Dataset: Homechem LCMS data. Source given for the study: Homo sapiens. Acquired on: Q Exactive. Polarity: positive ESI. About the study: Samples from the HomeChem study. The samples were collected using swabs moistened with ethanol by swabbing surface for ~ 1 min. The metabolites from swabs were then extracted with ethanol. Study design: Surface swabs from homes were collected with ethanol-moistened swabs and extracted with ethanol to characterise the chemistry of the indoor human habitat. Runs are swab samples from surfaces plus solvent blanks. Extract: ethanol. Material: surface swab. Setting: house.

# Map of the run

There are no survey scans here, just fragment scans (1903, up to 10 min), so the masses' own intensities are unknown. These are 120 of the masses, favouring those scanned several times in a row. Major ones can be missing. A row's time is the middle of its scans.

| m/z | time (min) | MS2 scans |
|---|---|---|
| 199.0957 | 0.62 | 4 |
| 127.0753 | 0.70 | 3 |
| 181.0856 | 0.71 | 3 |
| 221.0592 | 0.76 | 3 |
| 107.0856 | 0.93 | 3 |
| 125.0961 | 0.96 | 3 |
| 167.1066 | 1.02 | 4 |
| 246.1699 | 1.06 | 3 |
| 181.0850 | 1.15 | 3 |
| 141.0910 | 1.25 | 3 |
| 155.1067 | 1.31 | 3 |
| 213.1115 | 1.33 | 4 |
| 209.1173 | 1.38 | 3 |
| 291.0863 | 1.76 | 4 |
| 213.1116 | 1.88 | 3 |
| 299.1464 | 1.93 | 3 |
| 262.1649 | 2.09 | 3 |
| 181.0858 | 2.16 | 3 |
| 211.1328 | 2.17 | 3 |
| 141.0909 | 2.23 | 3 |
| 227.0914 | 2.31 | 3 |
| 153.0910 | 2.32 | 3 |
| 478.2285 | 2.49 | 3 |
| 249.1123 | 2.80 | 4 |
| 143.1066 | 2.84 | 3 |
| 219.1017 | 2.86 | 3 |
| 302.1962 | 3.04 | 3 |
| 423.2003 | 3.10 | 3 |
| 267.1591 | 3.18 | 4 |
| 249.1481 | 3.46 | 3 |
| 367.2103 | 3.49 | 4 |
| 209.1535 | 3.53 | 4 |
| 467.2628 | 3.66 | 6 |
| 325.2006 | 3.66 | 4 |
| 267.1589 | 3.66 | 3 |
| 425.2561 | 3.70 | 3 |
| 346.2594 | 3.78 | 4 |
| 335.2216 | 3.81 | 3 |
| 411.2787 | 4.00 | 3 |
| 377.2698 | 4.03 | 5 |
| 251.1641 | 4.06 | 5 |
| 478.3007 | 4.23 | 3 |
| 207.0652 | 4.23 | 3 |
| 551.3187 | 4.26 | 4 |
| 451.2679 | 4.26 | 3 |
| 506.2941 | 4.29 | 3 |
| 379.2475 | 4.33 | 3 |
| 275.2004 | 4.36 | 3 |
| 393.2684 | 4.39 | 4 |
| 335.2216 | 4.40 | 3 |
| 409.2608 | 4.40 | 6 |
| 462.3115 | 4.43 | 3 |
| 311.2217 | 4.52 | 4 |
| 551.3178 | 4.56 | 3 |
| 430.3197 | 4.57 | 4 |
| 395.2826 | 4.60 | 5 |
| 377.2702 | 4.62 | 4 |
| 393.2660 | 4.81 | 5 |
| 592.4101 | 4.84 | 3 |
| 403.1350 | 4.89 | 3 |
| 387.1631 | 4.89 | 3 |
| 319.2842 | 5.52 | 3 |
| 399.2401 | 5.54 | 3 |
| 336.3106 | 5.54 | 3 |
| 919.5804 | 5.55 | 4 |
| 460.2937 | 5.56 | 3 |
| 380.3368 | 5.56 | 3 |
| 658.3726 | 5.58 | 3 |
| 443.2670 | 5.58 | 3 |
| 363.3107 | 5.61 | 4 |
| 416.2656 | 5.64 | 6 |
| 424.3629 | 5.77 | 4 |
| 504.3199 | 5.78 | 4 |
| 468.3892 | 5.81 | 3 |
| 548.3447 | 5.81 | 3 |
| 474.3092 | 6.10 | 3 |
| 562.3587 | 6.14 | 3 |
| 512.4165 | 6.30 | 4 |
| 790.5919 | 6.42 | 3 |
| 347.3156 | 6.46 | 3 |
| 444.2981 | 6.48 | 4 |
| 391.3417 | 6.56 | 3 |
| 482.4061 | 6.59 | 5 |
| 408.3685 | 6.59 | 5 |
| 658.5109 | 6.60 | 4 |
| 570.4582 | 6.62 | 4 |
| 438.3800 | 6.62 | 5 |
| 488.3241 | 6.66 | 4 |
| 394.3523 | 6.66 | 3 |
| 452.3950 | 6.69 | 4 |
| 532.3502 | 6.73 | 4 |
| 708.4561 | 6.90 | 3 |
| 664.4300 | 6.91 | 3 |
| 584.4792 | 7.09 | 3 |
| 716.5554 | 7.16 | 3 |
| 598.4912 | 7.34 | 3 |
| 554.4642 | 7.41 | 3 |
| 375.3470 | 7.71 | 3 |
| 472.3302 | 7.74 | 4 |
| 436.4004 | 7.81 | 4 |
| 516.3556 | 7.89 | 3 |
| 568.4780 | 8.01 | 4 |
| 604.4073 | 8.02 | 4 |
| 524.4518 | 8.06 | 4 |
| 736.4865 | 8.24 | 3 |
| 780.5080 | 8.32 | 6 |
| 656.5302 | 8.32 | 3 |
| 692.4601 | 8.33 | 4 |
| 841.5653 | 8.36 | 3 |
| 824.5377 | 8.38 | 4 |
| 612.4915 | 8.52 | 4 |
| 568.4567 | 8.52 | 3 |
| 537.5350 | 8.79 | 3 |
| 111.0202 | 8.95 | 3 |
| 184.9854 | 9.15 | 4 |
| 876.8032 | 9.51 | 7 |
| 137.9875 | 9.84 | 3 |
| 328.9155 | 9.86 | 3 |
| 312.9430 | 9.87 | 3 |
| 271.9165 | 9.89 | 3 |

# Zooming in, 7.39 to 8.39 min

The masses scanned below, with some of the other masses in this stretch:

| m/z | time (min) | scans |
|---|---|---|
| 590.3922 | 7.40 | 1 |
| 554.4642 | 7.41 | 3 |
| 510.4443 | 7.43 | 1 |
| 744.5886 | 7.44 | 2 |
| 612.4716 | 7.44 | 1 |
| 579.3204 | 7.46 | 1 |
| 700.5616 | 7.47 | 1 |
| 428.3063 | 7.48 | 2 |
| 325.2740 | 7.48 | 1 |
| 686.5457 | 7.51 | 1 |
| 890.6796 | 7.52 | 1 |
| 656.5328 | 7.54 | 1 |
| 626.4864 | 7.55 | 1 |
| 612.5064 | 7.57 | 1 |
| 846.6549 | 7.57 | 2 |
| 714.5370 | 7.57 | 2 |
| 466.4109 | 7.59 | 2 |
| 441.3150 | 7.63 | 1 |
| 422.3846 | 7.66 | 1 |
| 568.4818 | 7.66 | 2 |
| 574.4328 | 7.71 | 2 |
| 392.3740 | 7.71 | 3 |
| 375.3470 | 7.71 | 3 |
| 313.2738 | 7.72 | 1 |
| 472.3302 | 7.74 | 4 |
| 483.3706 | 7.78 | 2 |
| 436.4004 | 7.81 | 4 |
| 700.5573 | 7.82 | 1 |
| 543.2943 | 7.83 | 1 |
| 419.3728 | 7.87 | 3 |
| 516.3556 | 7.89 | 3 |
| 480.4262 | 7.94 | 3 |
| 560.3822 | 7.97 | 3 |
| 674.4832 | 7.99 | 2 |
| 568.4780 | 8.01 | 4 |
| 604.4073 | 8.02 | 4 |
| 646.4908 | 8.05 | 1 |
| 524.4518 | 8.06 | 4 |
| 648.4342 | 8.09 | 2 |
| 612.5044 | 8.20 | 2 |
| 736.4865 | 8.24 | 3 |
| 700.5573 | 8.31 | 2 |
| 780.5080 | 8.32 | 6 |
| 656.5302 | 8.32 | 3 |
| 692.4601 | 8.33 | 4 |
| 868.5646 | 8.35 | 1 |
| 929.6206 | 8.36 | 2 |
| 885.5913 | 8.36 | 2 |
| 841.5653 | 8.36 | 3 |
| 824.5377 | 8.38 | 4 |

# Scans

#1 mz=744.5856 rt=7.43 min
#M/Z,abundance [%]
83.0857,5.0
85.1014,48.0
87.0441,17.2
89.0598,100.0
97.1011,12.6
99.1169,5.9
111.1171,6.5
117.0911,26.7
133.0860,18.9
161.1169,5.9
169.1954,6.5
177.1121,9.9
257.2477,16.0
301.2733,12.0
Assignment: [M+NH4]+ of C38H78O12; a weak lead is CCCCCCCCCCCCCCCCOCCOCCOCCOCCOCCOCCOCCOCCOCCOCCOCCO or something close to it. Likely class: Organooxygen compounds.
Fragment ions: 83.0857 C6H11+; 85.1014 C6H13+; 87.0441 C4H7O2+; 89.0598 C4H9O2+; 97.1011 C7H13+; 99.1169 C7H15+; 111.1171 C8H15+; 117.0911 C6H13O2+; 133.0860 C6H13O3+; 161.1169 C8H17O3+; 169.1954 C12H25+; 177.1121 C8H17O4+; 257.2477 C16H33O2+; 301.2733 C18H37O3+

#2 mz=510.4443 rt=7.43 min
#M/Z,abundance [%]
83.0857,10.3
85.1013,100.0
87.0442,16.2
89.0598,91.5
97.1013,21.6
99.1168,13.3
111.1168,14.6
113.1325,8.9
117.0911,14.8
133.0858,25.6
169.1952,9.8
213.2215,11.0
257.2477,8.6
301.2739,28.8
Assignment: Low-mass fragments fit 169.1952 C12H25+, 133.0858 C6H13O3+, 117.0911 C6H13O2+, 113.1325 C8H17+, 111.1168 C8H15+, 99.1168 C7H15+, 97.1013 C7H13+, 89.0598 C4H9O2+, 87.0442 C4H7O2+, 85.1013 C6H13+, 83.0857 C6H11+. Commonly read as 133.0858 (polyethylene glycol unit), 89.0598 (polyethylene glycol unit), though other structures fit.

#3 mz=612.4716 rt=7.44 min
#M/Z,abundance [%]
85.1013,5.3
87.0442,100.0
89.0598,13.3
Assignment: Low-mass fragments fit 89.0598 C4H9O2+, 87.0442 C4H7O2+, 85.1013 C6H13+.

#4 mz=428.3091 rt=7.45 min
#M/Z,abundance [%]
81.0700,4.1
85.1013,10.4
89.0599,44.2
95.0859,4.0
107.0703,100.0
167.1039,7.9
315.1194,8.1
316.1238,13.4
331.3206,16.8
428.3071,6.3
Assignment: Low-mass fragments fit 107.0703 C4H11O3+, 89.0599 C4H9O2+, 85.1013 C6H13+. Commonly read as 89.0599 (polyethylene glycol unit), though other structures fit.

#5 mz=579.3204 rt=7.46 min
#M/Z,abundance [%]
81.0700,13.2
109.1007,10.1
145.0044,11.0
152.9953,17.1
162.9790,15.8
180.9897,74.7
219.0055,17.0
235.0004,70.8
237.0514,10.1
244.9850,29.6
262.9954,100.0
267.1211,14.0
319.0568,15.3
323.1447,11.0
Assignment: Low-mass fragments fit 109.1007 C8H13+, 81.0700 C6H9+.

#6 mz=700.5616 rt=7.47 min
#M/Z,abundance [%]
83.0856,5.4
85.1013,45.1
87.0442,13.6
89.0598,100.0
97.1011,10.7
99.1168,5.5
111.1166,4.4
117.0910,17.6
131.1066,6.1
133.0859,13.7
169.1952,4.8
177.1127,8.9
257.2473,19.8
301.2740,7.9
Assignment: Low-mass fragments fit 133.0859 C6H13O3+, 131.1066 C7H15O2+, 117.0910 C6H13O2+, 99.1168 C7H15+, 97.1011 C7H13+, 89.0598 C4H9O2+, 87.0442 C4H7O2+, 85.1013 C6H13+, 83.0856 C6H11+. Commonly read as 89.0598 (polyethylene glycol unit), though other structures fit.

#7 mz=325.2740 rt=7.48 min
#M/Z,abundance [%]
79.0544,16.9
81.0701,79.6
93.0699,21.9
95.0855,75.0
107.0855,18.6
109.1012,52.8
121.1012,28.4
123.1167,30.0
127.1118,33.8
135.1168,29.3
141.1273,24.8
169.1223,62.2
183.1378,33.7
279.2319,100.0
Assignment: C20H37O3+; most likely C20H36O3 as [M+H]+. No structure assigned. Likely class: Fatty Acyls.
Fragment ions: 79.0544 C6H7+; 81.0701 C6H9+; 93.0699 C7H9+; 95.0855 C7H11+; 107.0855 C8H11+; 109.1012 C8H13+; 121.1012 C9H13+; 123.1167 C9H15+; 127.1118 C8H15O+; 135.1168 C10H15+; 141.1273 C9H17O+; 169.1223 C10H17O2+; 183.1378 C11H19O2+; 279.2319 C18H31O2+ (C2H6O lost)

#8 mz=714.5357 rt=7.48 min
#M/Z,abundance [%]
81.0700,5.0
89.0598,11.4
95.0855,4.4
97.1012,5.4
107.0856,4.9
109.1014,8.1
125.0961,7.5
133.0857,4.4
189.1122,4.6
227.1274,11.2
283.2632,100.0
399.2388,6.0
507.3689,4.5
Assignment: [M+NH4]+ of C36H72O12; a weak lead is CCCCCCCCCCCCCCCC(=O)OCCOCCOCCOCCOCCOCCOCCOCCOCCOCCO or something close to it. Likely class: Fatty Acyls. This scan alone may not settle the call.
Fragment ions: 81.0700 C6H9+; 89.0598 C4H9O2+; 95.0855 C7H11+; 97.1012 C7H13+; 107.0856 C8H11+; 109.1014 C8H13+; 125.0961 C8H13O+; 133.0857 C6H13O3+; 189.1122 C9H17O4+; 227.1274 C12H19O4+; 283.2632 C18H35O2+

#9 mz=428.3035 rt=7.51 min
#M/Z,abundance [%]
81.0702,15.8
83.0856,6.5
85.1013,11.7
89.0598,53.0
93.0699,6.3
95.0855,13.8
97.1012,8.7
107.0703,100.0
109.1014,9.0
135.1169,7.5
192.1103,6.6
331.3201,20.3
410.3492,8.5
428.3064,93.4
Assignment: [M+NH4]+ of C20H42O6S; a weak lead is 2-(2-hexadecoxyethoxy)ethyl hydrogen sulfate, CCCCCCCCCCCCCCCCOCCOCCOS(=O)(=O)O or something close to it. Likely class: Organic sulfuric acids and derivatives.
Fragment ions: 81.0702 C6H9+; 83.0856 C6H11+; 85.1013 C6H13+; 89.0598 C4H9O2+; 93.0699 C7H9+; 95.0855 C7H11+; 97.1012 C7H13+; 107.0703 C4H11O3+; 109.1014 C8H13+; 135.1169 C10H15+; 331.3201 C20H43O3+ (H3NO3S lost); 428.3064 C20H46NO6S+ (precursor)

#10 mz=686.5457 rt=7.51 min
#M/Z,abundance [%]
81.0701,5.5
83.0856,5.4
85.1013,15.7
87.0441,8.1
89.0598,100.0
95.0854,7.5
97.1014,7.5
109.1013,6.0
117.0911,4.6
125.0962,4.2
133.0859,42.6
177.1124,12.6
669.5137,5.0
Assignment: Low-mass fragments fit 133.0859 C6H13O3+, 109.1013 C8H13+, 97.1014 C7H13+, 95.0854 C7H11+, 89.0598 C4H9O2+, 87.0441 C4H7O2+, 85.1013 C6H13+, 83.0856 C6H11+, 81.0701 C6H9+. Commonly read as 133.0859 (polyethylene glycol unit), 89.0598 (polyethylene glycol unit), though other structures fit.

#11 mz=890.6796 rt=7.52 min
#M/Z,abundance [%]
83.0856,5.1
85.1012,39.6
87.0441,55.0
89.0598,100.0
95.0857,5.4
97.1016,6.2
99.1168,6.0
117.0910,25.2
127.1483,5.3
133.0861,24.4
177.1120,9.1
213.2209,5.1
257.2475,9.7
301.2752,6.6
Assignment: [M+NH4]+ of C45H92O15; a weak lead is CCCCCCCCCCCCCCCCCOCCOCCOCCOCCOCCOCCOCCOCCOCCOCCOCCOCCOCCOCCO or something close to it. Likely class: Organooxygen compounds.
Fragment ions: 83.0856 C6H11+; 85.1012 C6H13+; 87.0441 C4H7O2+; 89.0598 C4H9O2+; 95.0857 C7H11+; 97.1016 C7H13+; 99.1168 C7H15+; 117.0910 C6H13O2+; 127.1483 C9H19+; 133.0861 C6H13O3+; 177.1120 C8H17O4+; 213.2209 C14H29O+; 257.2475 C16H33O2+

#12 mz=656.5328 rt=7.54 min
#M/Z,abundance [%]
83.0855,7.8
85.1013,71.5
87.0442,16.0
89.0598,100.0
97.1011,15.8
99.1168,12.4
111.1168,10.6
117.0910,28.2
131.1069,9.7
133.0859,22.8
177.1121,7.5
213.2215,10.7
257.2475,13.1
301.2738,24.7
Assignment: [M+NH4]+ of C34H70O10; a weak lead is CCCCCCCCCCCCCCCCOCCOCCOCCOCCOCCOCCOCCOCCOCCO or something close to it. Likely class: Organooxygen compounds.
Fragment ions: 83.0855 C6H11+; 85.1013 C6H13+; 87.0442 C4H7O2+; 97.1011 C7H13+; 99.1168 C7H15+; 111.1168 C8H15+; 117.0910 C6H13O2+; 131.1069 C7H15O2+; 213.2215 C14H29O+; 257.2475 C16H33O2+; 301.2738 C18H37O3+

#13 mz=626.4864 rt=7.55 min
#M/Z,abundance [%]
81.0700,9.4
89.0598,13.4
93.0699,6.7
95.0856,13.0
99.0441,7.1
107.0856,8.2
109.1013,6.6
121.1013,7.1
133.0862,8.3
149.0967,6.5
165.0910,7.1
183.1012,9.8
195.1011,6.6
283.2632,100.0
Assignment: Tentative composition C32H68NO10+.
Structure candidates for C32H64O10 [M+NH4]+, most likely first: CCCCCCCCCCCCCCCC(=O)OCCOCCOCCOCCOCCOCCOCCOCCO, p=0.49; not listed, p=0.51
Fragment ions: 81.0700 C6H9+; 89.0598 C4H9O2+; 93.0699 C7H9+; 95.0856 C7H11+; 99.0441 C5H7O2+; 107.0856 C8H11+; 109.1013 C8H13+; 121.1013 C9H13+; 133.0862 C6H13O3+; 149.0967 C10H13O+; 165.0910 C10H13O2+; 183.1012 C10H15O3+; 195.1011 C11H15O3+; 283.2632 C18H35O2+

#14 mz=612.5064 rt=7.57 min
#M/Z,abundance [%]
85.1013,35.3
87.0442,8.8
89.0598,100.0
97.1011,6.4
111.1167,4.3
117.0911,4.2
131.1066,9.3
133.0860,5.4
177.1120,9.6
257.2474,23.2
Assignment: [M+NH4]+ of C32H66O9; a weak lead is CCCCCCCCCCCCCCCCOCCOCCOCCOCCOCCOCCOCCOCCO or something close to it. Likely class: Organooxygen compounds.
Fragment ions: 85.1013 C6H13+; 87.0442 C4H7O2+; 97.1011 C7H13+; 111.1167 C8H15+; 117.0911 C6H13O2+; 131.1066 C7H15O2+; 257.2474 C16H33O2+

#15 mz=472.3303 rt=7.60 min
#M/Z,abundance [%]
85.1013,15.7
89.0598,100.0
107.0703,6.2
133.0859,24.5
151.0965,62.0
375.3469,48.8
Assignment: [M+NH4]+ of C22H46O7S; a weak lead is 2-[2-(2-hexadecoxyethoxy)ethoxy]ethyl hydrogen sulfate, CCCCCCCCCCCCCCCCOCCOCCOCCOS(=O)(=O)O or something close to it. Likely class: Organic sulfuric acids and derivatives.
Fragment ions: 85.1013 C6H13+; 89.0598 C4H9O2+; 107.0703 C4H11O3+; 133.0859 C6H13O3+; 151.0965 C6H15O4+; 375.3469 C22H47O4+ (H3NO3S lost)

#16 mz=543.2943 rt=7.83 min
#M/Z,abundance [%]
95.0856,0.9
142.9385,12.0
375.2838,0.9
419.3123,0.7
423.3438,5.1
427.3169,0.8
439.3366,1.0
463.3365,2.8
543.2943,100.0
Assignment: Mass differences fit SO3 to 463.3365. Low-mass fragments fit 95.0856 C7H11+.

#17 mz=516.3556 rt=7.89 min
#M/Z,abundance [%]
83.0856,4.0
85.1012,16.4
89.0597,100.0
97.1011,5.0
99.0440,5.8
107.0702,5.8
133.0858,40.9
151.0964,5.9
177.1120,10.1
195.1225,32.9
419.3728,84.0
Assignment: [M+NH4]+ of C24H50O8S; a weak lead is CCCCCCCCCCCCCCCCOCCOCCOCCOCCOS(=O)(=O)O or something close to it.
Fragment ions: 83.0856 C6H11+; 85.1012 C6H13+; 89.0597 C4H9O2+; 97.1011 C7H13+; 99.0440 C5H7O2+; 107.0702 C4H11O3+; 133.0858 C6H13O3+; 151.0964 C6H15O4+; 177.1120 C8H17O4+; 195.1225 C8H19O5+; 419.3728 C24H51O5+ (H3NO3S lost)

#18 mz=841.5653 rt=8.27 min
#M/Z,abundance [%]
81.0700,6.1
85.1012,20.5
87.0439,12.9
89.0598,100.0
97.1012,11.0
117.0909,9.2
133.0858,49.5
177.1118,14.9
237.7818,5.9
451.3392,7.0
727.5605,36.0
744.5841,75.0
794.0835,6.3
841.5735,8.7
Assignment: Tentative composition C38H85N2O15S+. Another ion of the same compound would help confirm this.
Fragment ions: 81.0700 C6H9+; 85.1012 C6H13+; 87.0439 C4H7O2+; 89.0598 C4H9O2+; 97.1012 C7H13+; 117.0909 C6H13O2+; 133.0858 C6H13O3+; 177.1118 C8H17O4+; 841.5735 C38H85N2O15S+ (precursor)

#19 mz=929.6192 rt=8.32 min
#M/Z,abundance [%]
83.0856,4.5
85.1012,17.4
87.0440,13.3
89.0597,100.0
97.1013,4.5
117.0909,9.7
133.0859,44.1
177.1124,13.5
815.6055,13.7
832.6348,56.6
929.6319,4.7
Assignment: Low-mass fragments fit 133.0859 C6H13O3+, 117.0909 C6H13O2+, 89.0597 C4H9O2+, 87.0440 C4H7O2+, 85.1012 C6H13+. Commonly read as 133.0859 (polyethylene glycol unit), 89.0597 (polyethylene glycol unit), though other structures fit.

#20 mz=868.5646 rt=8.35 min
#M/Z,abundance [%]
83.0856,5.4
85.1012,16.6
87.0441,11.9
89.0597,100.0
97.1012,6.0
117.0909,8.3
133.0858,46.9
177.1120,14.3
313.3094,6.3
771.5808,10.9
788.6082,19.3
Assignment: Mass differences fit SO3 to 788.6082. Low-mass fragments fit 133.0858 C6H13O3+, 117.0909 C6H13O2+, 97.1012 C7H13+, 89.0597 C4H9O2+, 87.0441 C4H7O2+, 85.1012 C6H13+, 83.0856 C6H11+. Commonly read as 133.0858 (polyethylene glycol unit), 89.0597 (polyethylene glycol unit), though other structures fit.

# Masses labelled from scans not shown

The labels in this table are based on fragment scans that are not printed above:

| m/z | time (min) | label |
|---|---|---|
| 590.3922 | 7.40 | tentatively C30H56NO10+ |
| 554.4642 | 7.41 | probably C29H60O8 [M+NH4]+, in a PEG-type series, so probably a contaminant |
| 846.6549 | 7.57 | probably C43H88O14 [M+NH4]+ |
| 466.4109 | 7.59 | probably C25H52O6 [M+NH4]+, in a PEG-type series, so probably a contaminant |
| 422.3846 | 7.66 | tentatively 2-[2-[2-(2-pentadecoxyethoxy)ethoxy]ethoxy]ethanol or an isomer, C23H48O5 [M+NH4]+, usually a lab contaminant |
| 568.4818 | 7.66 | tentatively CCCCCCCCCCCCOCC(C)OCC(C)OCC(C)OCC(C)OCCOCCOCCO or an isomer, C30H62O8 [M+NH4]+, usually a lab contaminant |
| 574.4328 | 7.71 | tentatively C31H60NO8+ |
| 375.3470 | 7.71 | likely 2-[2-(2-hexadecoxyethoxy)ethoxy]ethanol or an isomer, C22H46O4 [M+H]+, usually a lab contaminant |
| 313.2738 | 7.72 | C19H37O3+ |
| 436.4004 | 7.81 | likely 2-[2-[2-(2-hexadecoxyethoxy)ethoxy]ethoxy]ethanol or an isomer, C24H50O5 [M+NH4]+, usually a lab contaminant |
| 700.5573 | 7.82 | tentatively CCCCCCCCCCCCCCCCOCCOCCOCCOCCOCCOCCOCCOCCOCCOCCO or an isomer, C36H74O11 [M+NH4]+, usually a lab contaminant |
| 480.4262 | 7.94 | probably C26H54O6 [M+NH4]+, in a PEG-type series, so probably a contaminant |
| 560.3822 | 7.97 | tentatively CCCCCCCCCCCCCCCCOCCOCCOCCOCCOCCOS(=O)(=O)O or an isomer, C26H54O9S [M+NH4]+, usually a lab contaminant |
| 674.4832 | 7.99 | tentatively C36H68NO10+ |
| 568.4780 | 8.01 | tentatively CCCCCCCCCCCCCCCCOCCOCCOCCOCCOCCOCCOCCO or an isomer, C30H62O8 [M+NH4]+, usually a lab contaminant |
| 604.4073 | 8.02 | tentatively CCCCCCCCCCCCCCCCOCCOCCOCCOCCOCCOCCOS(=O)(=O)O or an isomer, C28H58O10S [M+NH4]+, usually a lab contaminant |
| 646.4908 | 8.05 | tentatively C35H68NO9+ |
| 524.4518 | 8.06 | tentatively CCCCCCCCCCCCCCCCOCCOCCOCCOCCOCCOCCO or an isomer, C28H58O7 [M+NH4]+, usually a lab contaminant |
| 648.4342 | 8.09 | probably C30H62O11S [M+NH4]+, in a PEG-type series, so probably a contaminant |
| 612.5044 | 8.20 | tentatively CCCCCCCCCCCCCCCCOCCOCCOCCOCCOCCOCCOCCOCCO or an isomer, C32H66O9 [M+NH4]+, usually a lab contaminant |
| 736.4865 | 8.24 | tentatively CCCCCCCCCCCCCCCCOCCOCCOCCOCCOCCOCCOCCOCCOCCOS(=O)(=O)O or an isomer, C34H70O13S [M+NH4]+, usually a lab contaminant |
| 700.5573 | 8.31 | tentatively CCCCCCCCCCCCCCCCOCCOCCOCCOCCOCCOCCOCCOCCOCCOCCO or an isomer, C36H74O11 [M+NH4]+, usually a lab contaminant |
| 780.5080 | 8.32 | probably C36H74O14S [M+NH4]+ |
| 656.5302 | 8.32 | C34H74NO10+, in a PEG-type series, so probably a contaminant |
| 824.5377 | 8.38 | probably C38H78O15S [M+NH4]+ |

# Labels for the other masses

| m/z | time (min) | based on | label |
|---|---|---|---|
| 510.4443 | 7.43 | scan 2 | unknown |
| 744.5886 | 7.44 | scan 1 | tentatively CCCCCCCCCCCCCCCCOCCOCCOCCOCCOCCOCCOCCOCCOCCOCCOCCO or an isomer, C38H78O12 [M+NH4]+, usually a lab contaminant |
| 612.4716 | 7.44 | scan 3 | unknown |
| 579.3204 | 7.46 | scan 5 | unknown |
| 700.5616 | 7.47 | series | likely a PEG-type polymer or detergent, in a series with steps of C2H4O |
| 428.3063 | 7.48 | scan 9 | tentatively 2-(2-hexadecoxyethoxy)ethyl hydrogen sulfate or an isomer, C20H42O6S [M+NH4]+, usually a lab contaminant |
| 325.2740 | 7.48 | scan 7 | probably C20H36O3 [M+H]+ |
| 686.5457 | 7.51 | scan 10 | unknown |
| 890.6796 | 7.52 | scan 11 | tentatively CCCCCCCCCCCCCCCCCOCCOCCOCCOCCOCCOCCOCCOCCOCCOCCOCCOCCOCCOCCO or an isomer, C45H92O15 [M+NH4]+, usually a lab contaminant |
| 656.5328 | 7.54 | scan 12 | tentatively CCCCCCCCCCCCCCCCOCCOCCOCCOCCOCCOCCOCCOCCOCCO or an isomer, C34H70O10 [M+NH4]+, usually a lab contaminant |
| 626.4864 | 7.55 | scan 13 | tentatively C32H68NO10+ |
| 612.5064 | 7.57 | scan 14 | tentatively CCCCCCCCCCCCCCCCOCCOCCOCCOCCOCCOCCOCCOCCO or an isomer, C32H66O9 [M+NH4]+, usually a lab contaminant |
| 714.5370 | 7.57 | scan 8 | tentatively CCCCCCCCCCCCCCCC(=O)OCCOCCOCCOCCOCCOCCOCCOCCOCCOCCO or an isomer, C36H72O12 [M+NH4]+, usually a lab contaminant |
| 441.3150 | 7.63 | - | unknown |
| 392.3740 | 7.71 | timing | probably [M+NH4]+ of the molecule that gives 375.3470 (likely 2-[2-(2-hexadecoxyethoxy)ethoxy]ethanol or an isomer), usually a lab contaminant |
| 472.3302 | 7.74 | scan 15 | tentatively 2-[2-(2-hexadecoxyethoxy)ethoxy]ethyl hydrogen sulfate or an isomer, C22H46O7S [M+NH4]+, usually a lab contaminant |
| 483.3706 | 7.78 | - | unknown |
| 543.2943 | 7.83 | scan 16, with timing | probably [M+2Na-H]+ of the molecule that gives 516.3556 (tentatively CCCCCCCCCCCCCCCCOCCOCCOCCOCCOS(=O)(=O)O or an isomer), usually a lab contaminant |
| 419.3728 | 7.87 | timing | probably [M+H]+ of the molecule that gives 436.4004 (C24H50O5), usually a lab contaminant |
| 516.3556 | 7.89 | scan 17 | tentatively CCCCCCCCCCCCCCCCOCCOCCOCCOCCOS(=O)(=O)O or an isomer, C24H50O8S [M+NH4]+, usually a lab contaminant |
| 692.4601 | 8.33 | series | likely a PEG-type polymer or detergent, in a series with steps of C2H4O |
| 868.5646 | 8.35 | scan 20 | unknown |
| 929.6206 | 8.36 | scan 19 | unknown |
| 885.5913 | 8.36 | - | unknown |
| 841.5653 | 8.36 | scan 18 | tentatively C38H85N2O15S+ |

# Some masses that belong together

- At 7.71 min, 2 masses probably come from one molecule, likely 2-[2-(2-hexadecoxyethoxy)ethoxy]ethanol or an isomer (C22H46O4), usually a lab contaminant: 375.3470 [M+H]+ and 392.3740 [M+NH4]+.
- At 7.81 min, 2 masses probably come from one molecule, likely 2-[2-[2-(2-hexadecoxyethoxy)ethoxy]ethoxy]ethanol or an isomer (C24H50O5), usually a lab contaminant: 436.4004 [M+NH4]+ and 419.3728 [M+H]+.
- At 7.89 min, 2 masses probably come from one molecule, tentatively CCCCCCCCCCCCCCCCOCCOCCOCCOCCOS(=O)(=O)O or an isomer (C24H50O8S), usually a lab contaminant: 516.3556 [M+NH4]+ and 543.2943 [M+2Na-H]+.